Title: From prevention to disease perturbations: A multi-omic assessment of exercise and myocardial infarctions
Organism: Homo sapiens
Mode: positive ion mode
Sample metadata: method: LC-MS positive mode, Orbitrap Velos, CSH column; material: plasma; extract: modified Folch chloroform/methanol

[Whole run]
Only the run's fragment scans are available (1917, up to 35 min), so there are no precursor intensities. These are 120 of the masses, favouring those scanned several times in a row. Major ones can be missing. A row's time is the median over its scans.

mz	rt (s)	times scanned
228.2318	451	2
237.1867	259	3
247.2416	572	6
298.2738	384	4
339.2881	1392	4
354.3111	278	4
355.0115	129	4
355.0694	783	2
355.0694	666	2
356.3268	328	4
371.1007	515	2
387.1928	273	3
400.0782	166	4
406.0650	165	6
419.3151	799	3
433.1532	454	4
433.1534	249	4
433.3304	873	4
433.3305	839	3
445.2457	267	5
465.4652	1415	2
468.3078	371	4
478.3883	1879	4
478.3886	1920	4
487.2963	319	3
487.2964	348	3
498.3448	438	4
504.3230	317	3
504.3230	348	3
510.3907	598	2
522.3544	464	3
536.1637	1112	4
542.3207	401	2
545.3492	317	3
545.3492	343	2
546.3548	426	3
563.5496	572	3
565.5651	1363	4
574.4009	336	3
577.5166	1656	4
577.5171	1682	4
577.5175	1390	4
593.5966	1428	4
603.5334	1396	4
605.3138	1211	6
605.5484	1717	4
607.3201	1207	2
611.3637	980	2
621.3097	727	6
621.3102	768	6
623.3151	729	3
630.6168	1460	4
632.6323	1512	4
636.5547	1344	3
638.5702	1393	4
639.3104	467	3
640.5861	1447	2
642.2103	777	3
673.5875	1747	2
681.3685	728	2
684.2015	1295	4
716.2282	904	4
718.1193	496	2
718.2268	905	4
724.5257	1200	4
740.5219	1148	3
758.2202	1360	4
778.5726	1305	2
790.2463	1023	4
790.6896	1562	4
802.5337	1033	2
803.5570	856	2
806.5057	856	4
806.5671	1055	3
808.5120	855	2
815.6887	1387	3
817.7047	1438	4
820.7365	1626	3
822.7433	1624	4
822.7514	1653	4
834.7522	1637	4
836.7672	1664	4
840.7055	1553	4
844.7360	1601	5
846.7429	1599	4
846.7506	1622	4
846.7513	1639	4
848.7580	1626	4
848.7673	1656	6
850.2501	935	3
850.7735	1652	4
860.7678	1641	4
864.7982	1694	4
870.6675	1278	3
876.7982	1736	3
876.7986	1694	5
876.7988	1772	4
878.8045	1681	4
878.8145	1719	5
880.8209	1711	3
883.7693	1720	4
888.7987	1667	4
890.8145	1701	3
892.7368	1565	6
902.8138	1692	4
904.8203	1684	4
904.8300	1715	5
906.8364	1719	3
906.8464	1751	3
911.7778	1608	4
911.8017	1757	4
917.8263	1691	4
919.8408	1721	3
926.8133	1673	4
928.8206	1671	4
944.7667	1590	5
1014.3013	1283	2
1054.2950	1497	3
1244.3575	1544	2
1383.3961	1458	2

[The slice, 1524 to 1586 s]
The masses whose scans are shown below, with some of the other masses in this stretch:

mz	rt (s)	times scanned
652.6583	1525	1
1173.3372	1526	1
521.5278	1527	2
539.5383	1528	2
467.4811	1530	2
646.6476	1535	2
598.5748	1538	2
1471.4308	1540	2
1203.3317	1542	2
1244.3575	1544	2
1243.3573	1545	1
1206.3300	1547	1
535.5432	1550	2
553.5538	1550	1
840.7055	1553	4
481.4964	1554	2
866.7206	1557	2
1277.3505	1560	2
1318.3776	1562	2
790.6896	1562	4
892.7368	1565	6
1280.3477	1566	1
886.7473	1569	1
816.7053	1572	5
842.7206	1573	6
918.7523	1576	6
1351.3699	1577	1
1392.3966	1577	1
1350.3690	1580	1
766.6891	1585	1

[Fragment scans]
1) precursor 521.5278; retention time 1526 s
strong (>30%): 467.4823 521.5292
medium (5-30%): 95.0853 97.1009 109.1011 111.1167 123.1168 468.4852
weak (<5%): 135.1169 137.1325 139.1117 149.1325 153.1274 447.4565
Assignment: Candidate ion formulas, none certain: C35H69O2+, score 0.83. If C35H69O2+: peaks explained: 467.4823 C31H63O2+, 447.4565 C31H59O+, 153.1274 C10H17O+, 149.1325 C11H17+, 139.1117 C9H15O+, 137.1325 C10H17+, 135.1169 C10H15+, 123.1168 C9H15+, 111.1167 C8H15+, 109.1011 C8H13+, 97.1009 C7H13+, 95.0853 C7H11+.

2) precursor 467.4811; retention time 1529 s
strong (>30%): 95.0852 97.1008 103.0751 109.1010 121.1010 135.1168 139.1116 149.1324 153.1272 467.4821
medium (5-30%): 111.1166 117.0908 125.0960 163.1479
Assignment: Tentative composition C31H63O2+. Class: Fatty Acyls.
Annotated peaks: 95.0852 C7H11+ | 97.1008 C7H13+ | 103.0751 C5H11O2+ | 109.1010 C8H13+ | 111.1166 C8H15+ | 117.0908 C6H13O2+ | 121.1010 C9H13+ | 125.0960 C8H13O+ | 135.1168 C10H15+ | 139.1116 C9H15O+ | 149.1324 C11H17+ | 153.1272 C10H17O+ | 163.1479 C12H19+ | 467.4821 precursor

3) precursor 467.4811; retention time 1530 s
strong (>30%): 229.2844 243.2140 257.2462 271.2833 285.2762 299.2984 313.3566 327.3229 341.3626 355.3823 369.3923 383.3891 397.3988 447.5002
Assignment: Tentative composition C31H63O2+. A better scan would help confirm this. Some main peaks are unassigned, so the spectrum may be mixed.

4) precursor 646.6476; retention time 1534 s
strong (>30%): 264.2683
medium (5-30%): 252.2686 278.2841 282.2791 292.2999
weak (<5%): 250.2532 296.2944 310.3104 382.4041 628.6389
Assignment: ceramide; Cer 18:1;O2/25:0; C43H85NO3; [M+H-H2O]+.
Annotated peaks: 252.2686 C17H34N+ | 264.2683 C18H34N+ | 278.2841 C19H36N+ | 282.2791 C18H36NO+ | 292.2999 C20H38N+

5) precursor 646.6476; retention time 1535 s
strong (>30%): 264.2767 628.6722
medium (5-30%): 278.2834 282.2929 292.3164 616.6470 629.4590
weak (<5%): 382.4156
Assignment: Composition C43H84NO2+; not identified further. A better scan would help confirm this. Some main peaks are unassigned, so the spectrum may be mixed.

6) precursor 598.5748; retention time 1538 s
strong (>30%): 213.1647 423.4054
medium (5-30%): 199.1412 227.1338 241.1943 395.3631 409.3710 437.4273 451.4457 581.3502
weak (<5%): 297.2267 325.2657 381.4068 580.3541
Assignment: Tentative composition C37H76NO4+.
Annotated peaks: 213.1647 C16H21+ | 241.1943 C18H25+

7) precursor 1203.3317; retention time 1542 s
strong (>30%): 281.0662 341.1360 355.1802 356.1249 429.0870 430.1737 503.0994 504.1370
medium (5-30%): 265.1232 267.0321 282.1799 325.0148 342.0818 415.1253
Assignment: Likely siloxane background ion. A better scan would help confirm this.

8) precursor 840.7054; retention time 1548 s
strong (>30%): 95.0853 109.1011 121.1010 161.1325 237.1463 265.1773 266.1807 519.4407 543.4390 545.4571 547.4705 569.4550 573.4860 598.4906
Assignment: [M+NH4]+ of TG 50:6, C53H90O6 (rule-based lipid annotation).
Annotated peaks: 95.0853 C7H11+ | 109.1011 C8H13+ | 121.1010 C9H13+ | 161.1325 C12H17+ | 519.4407 C33H59O4+ | 543.4390 C35H59O4+ | 545.4571 C35H61O4+ | 547.4705 C35H63O4+ | 569.4550 C37H61O4+ | 573.4860 C37H65O4+

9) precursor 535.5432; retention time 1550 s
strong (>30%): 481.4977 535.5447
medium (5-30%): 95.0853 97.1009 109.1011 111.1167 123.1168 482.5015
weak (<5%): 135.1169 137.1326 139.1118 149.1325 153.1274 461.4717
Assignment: Tentative composition C36H71O2+. A better scan would help confirm this.
Candidates for C36H70O2 [M+H]+, with the chance of each: octadecyl octadec-10-enoate, CCCCCCCC=CCCCCCCCCC(=O)OCCCCCCCCCCCCCCCCCC: 4% | tetradecyl (Z)-docos-13-enoate, CCCCCCCCC=CCCCCCCCCCCCC(=O)OCCCCCCCCCCCCCC: 3% | [(Z)-docos-13-enyl] tetradecanoate, CCCCCCCCC=CCCCCCCCCCCCCOC(=O)CCCCCCCCCCCCC: 3% | not listed: 90%
Annotated peaks: 95.0853 C7H11+ | 97.1009 C7H13+ | 109.1011 C8H13+ | 111.1167 C8H15+ | 123.1168 C9H15+ | 135.1169 C10H15+ | 137.1326 C10H17+ | 139.1118 C9H15O+ | 149.1325 C11H17+ | 153.1274 C10H17O+ | 461.4717 C32H61O+ (loss of C4H10O) | 481.4977 C32H65O2+ (loss of C4H6) | 535.5447 precursor

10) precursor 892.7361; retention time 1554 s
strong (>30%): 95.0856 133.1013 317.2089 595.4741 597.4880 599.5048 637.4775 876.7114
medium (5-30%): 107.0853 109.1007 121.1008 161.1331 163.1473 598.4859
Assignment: Composition C57H98NO6+; not identified further. Class: Glycerolipids.
Annotated peaks: 95.0856 C7H11+ | 107.0853 C8H11+ | 109.1007 C8H13+ | 121.1008 C9H13+ | 133.1013 C10H13+ | 161.1331 C12H17+ | 163.1473 C12H19+ | 595.4741 C39H63O4+ | 597.4880 C39H65O4+ | 598.4859 C38H64NO4+ | 599.5048 C39H67O4+ | 876.7114 C56H94NO6+ (loss of CH4)

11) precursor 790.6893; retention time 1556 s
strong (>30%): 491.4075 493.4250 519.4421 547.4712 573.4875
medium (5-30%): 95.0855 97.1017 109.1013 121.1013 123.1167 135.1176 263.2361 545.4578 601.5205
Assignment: Level 3: TG 46:3 | C49H88O6 | [M+NH4]+.
Annotated peaks: 95.0855 C7H11+ | 97.1017 C7H13+ | 109.1013 C8H13+ | 121.1013 C9H13+ | 123.1167 C9H15+ | 135.1176 C10H15+ | 263.2361 C18H31O+ | 491.4075 C31H55O4+ | 493.4250 C31H57O4+ | 519.4421 C33H59O4+ | 545.4578 C35H61O4+ | 547.4712 C35H63O4+ | 573.4875 C37H65O4+ | 601.5205 C39H69O4+

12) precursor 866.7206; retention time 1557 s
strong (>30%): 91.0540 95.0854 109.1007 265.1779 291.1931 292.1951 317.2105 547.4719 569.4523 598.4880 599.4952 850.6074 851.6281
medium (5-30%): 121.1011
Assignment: Composition C55H96NO6+; not identified further.

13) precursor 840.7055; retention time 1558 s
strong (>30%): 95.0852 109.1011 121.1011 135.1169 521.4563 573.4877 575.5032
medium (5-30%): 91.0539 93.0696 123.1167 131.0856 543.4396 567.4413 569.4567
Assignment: triacylglycerol; TG 50:6; C53H90O6; [M+NH4]+.
Annotated peaks: 91.0539 C7H7+ | 93.0696 C7H9+ | 95.0852 C7H11+ | 109.1011 C8H13+ | 121.1011 C9H13+ | 123.1167 C9H15+ | 131.0856 C10H11+ | 135.1169 C10H15+ | 521.4563 C33H61O4+ | 543.4396 C35H59O4+ | 567.4413 C37H59O4+ | 569.4567 C37H61O4+ | 573.4877 C37H65O4+ | 575.5032 C37H67O4+

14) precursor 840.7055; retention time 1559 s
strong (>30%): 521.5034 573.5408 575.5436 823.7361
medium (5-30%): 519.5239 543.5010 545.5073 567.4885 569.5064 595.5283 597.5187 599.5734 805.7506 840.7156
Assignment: Tentative composition C53H94NO6+. A better scan would help confirm this.

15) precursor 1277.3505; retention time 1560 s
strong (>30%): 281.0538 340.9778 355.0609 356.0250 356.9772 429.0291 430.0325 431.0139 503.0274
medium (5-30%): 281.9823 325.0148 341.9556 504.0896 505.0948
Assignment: Likely siloxane background ion. A better scan would help confirm this.

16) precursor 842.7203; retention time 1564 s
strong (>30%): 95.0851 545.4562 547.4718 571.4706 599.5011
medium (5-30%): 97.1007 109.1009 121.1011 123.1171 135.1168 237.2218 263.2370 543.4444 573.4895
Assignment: [M+NH4]+ of TG 50:5, C53H92O6 (rule-based lipid annotation).
Annotated peaks: 95.0851 C7H11+ | 97.1007 C7H13+ | 109.1009 C8H13+ | 121.1011 C9H13+ | 123.1171 C9H15+ | 135.1168 C10H15+ | 237.2218 C16H29O+ | 263.2370 C18H31O+ | 545.4562 C35H61O4+ | 547.4718 C35H63O4+ | 571.4706 C37H63O4+ | 573.4895 C37H65O4+ | 599.5011 C39H67O4+

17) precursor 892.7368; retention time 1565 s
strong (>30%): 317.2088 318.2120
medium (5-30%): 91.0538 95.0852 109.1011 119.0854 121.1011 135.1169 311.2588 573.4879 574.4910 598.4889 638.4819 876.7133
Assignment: Tentative composition C57H98NO6+. A better scan would help confirm this.

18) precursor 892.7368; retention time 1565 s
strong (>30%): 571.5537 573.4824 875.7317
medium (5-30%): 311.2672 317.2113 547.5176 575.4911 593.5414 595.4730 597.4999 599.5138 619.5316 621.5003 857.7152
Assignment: Tentative composition C57H98NO6+. A better scan would help confirm this.

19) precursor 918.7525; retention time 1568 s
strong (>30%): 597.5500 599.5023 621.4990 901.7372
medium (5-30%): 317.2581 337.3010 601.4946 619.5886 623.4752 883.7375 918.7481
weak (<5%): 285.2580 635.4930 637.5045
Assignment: Composition C59H100NO6+; not identified further. Class: Glycerolipids. A better scan would help confirm this.
Annotated peaks: 285.2580 C21H33+ | 597.5500 C40H71NO2+• | 599.5023 C39H67O4+ | 621.4990 C37H67NO6+• | 918.7481 precursor

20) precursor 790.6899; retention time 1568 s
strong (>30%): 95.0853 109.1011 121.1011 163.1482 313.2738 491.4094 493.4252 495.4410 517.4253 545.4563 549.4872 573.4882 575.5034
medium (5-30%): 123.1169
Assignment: Level 3: TG 46:3 | C49H88O6 | [M+NH4]+. Only the total of carbons and double bonds is known.
Annotated peaks: 95.0853 C7H11+ | 109.1011 C8H13+ | 121.1011 C9H13+ | 123.1169 C9H15+ | 163.1482 C12H19+ | 313.2738 C19H37O3+ | 491.4094 C31H55O4+ | 493.4252 C31H57O4+ | 495.4410 C31H59O4+ | 517.4253 C33H57O4+ | 545.4563 C35H61O4+ | 549.4872 C35H65O4+ | 573.4882 C37H65O4+ | 575.5034 C37H67O4+

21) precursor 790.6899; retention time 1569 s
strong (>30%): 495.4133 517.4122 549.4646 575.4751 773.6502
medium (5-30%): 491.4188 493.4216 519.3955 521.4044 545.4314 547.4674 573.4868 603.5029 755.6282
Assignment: Tentative composition C49H92NO6+. Some main peaks are unassigned, so the spectrum may be mixed.

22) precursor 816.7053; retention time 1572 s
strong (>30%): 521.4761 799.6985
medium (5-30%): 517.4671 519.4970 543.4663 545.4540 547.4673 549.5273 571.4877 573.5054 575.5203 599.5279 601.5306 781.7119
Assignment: Composition C51H94NO6+; not identified further.

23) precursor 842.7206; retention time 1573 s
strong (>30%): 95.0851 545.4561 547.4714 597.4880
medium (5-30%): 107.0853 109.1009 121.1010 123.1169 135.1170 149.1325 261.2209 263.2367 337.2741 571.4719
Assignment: Level 3: TG 50:5 | C53H92O6 | [M+NH4]+.
Annotated peaks: 95.0851 C7H11+ | 107.0853 C8H11+ | 109.1009 C8H13+ | 121.1010 C9H13+ | 123.1169 C9H15+ | 135.1170 C10H15+ | 149.1325 C11H17+ | 261.2209 C18H29O+ | 263.2367 C18H31O+ | 337.2741 C21H37O3+ | 545.4561 C35H61O4+ | 547.4714 C35H63O4+ | 571.4719 C37H63O4+ | 597.4880 C39H65O4+

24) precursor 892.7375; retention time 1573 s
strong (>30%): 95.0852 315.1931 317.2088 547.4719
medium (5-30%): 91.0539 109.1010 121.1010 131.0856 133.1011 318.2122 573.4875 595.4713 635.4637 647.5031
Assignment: Level 3: TG 54:8 | C57H94O6 | [M+NH4]+.
Annotated peaks: 91.0539 C7H7+ | 95.0852 C7H11+ | 109.1010 C8H13+ | 121.1010 C9H13+ | 131.0856 C10H11+ | 133.1011 C10H13+ | 547.4719 C35H63O4+ | 573.4875 C37H65O4+ | 595.4713 C39H63O4+ | 647.5031 C43H67O4+

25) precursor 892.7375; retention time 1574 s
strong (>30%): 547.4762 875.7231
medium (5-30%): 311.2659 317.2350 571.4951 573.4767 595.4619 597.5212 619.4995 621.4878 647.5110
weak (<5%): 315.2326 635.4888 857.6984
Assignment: Composition C57H98NO6+; not identified further. Class: Glycerolipids.
Annotated peaks: 547.4762 C38H61NO+• | 571.4951 C34H67O6+ | 573.4767 C36H63NO4+• | 595.4619 C38H61NO4+• | 597.5212 C40H69O3+ | 621.4878 C41H65O4+ | 647.5110 C39H69NO6+• | 857.6984 C57H93O5+ (loss of H2O + NH3)

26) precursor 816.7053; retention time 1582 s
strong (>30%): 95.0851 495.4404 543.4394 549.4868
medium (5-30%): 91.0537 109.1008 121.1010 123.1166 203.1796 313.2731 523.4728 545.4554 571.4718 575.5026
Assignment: triacylglycerol; TG 48:4; C51H90O6; [M+NH4]+.
Annotated peaks: 91.0537 C7H7+ | 95.0851 C7H11+ | 109.1008 C8H13+ | 121.1010 C9H13+ | 123.1166 C9H15+ | 203.1796 C15H23+ | 313.2731 C19H37O3+ | 495.4404 C31H59O4+ | 523.4728 C33H63O4+ | 543.4394 C35H59O4+ | 545.4554 C35H61O4+ | 549.4868 C35H65O4+ | 571.4718 C37H63O4+ | 575.5026 C37H67O4+

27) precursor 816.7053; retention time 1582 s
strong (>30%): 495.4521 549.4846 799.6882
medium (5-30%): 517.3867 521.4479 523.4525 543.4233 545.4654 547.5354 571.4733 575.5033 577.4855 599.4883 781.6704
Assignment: Composition C51H94NO6+; not identified further.

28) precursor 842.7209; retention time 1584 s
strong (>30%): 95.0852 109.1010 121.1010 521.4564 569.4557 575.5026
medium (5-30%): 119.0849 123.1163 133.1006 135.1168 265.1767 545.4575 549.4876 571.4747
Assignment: triacylglycerol; TG 50:5; C53H92O6; [M+NH4]+.
Annotated peaks: 95.0852 C7H11+ | 109.1010 C8H13+ | 119.0849 C9H11+ | 121.1010 C9H13+ | 123.1163 C9H15+ | 133.1006 C10H13+ | 135.1168 C10H15+ | 521.4564 C33H61O4+ | 545.4575 C35H61O4+ | 549.4876 C35H65O4+ | 569.4557 C37H61O4+ | 571.4747 C37H63O4+ | 575.5026 C37H67O4+

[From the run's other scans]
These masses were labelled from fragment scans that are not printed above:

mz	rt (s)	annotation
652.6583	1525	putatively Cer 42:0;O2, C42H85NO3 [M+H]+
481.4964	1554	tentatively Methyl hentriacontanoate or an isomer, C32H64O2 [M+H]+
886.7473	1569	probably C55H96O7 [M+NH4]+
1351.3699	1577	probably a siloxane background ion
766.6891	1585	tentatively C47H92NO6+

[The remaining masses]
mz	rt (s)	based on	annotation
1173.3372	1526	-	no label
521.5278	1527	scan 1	no label
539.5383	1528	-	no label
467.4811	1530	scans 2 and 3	tentatively C31H63O2+
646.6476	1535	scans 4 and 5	Cer 18:1;O2/25:0, C43H85NO3 [M+H-H2O]+
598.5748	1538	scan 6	tentatively C37H76NO4+
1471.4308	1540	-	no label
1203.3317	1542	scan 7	probably a siloxane background ion
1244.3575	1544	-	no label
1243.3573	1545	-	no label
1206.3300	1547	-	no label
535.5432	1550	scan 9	tentatively C36H71O2+
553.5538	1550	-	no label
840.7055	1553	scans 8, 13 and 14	TG 50:6, C53H90O6 [M+NH4]+
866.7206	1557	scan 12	probably C55H96NO6+
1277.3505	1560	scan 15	probably a siloxane background ion
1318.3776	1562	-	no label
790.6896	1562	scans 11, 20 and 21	TG 46:3, C49H88O6 [M+NH4]+
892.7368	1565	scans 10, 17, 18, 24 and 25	TG 54:8, C57H94O6 [M+NH4]+
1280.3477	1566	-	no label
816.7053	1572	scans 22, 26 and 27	TG 48:4, C51H90O6 [M+NH4]+
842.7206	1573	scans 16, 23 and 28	TG 50:5, C53H92O6 [M+NH4]+
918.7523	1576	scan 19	probably C59H100NO6+
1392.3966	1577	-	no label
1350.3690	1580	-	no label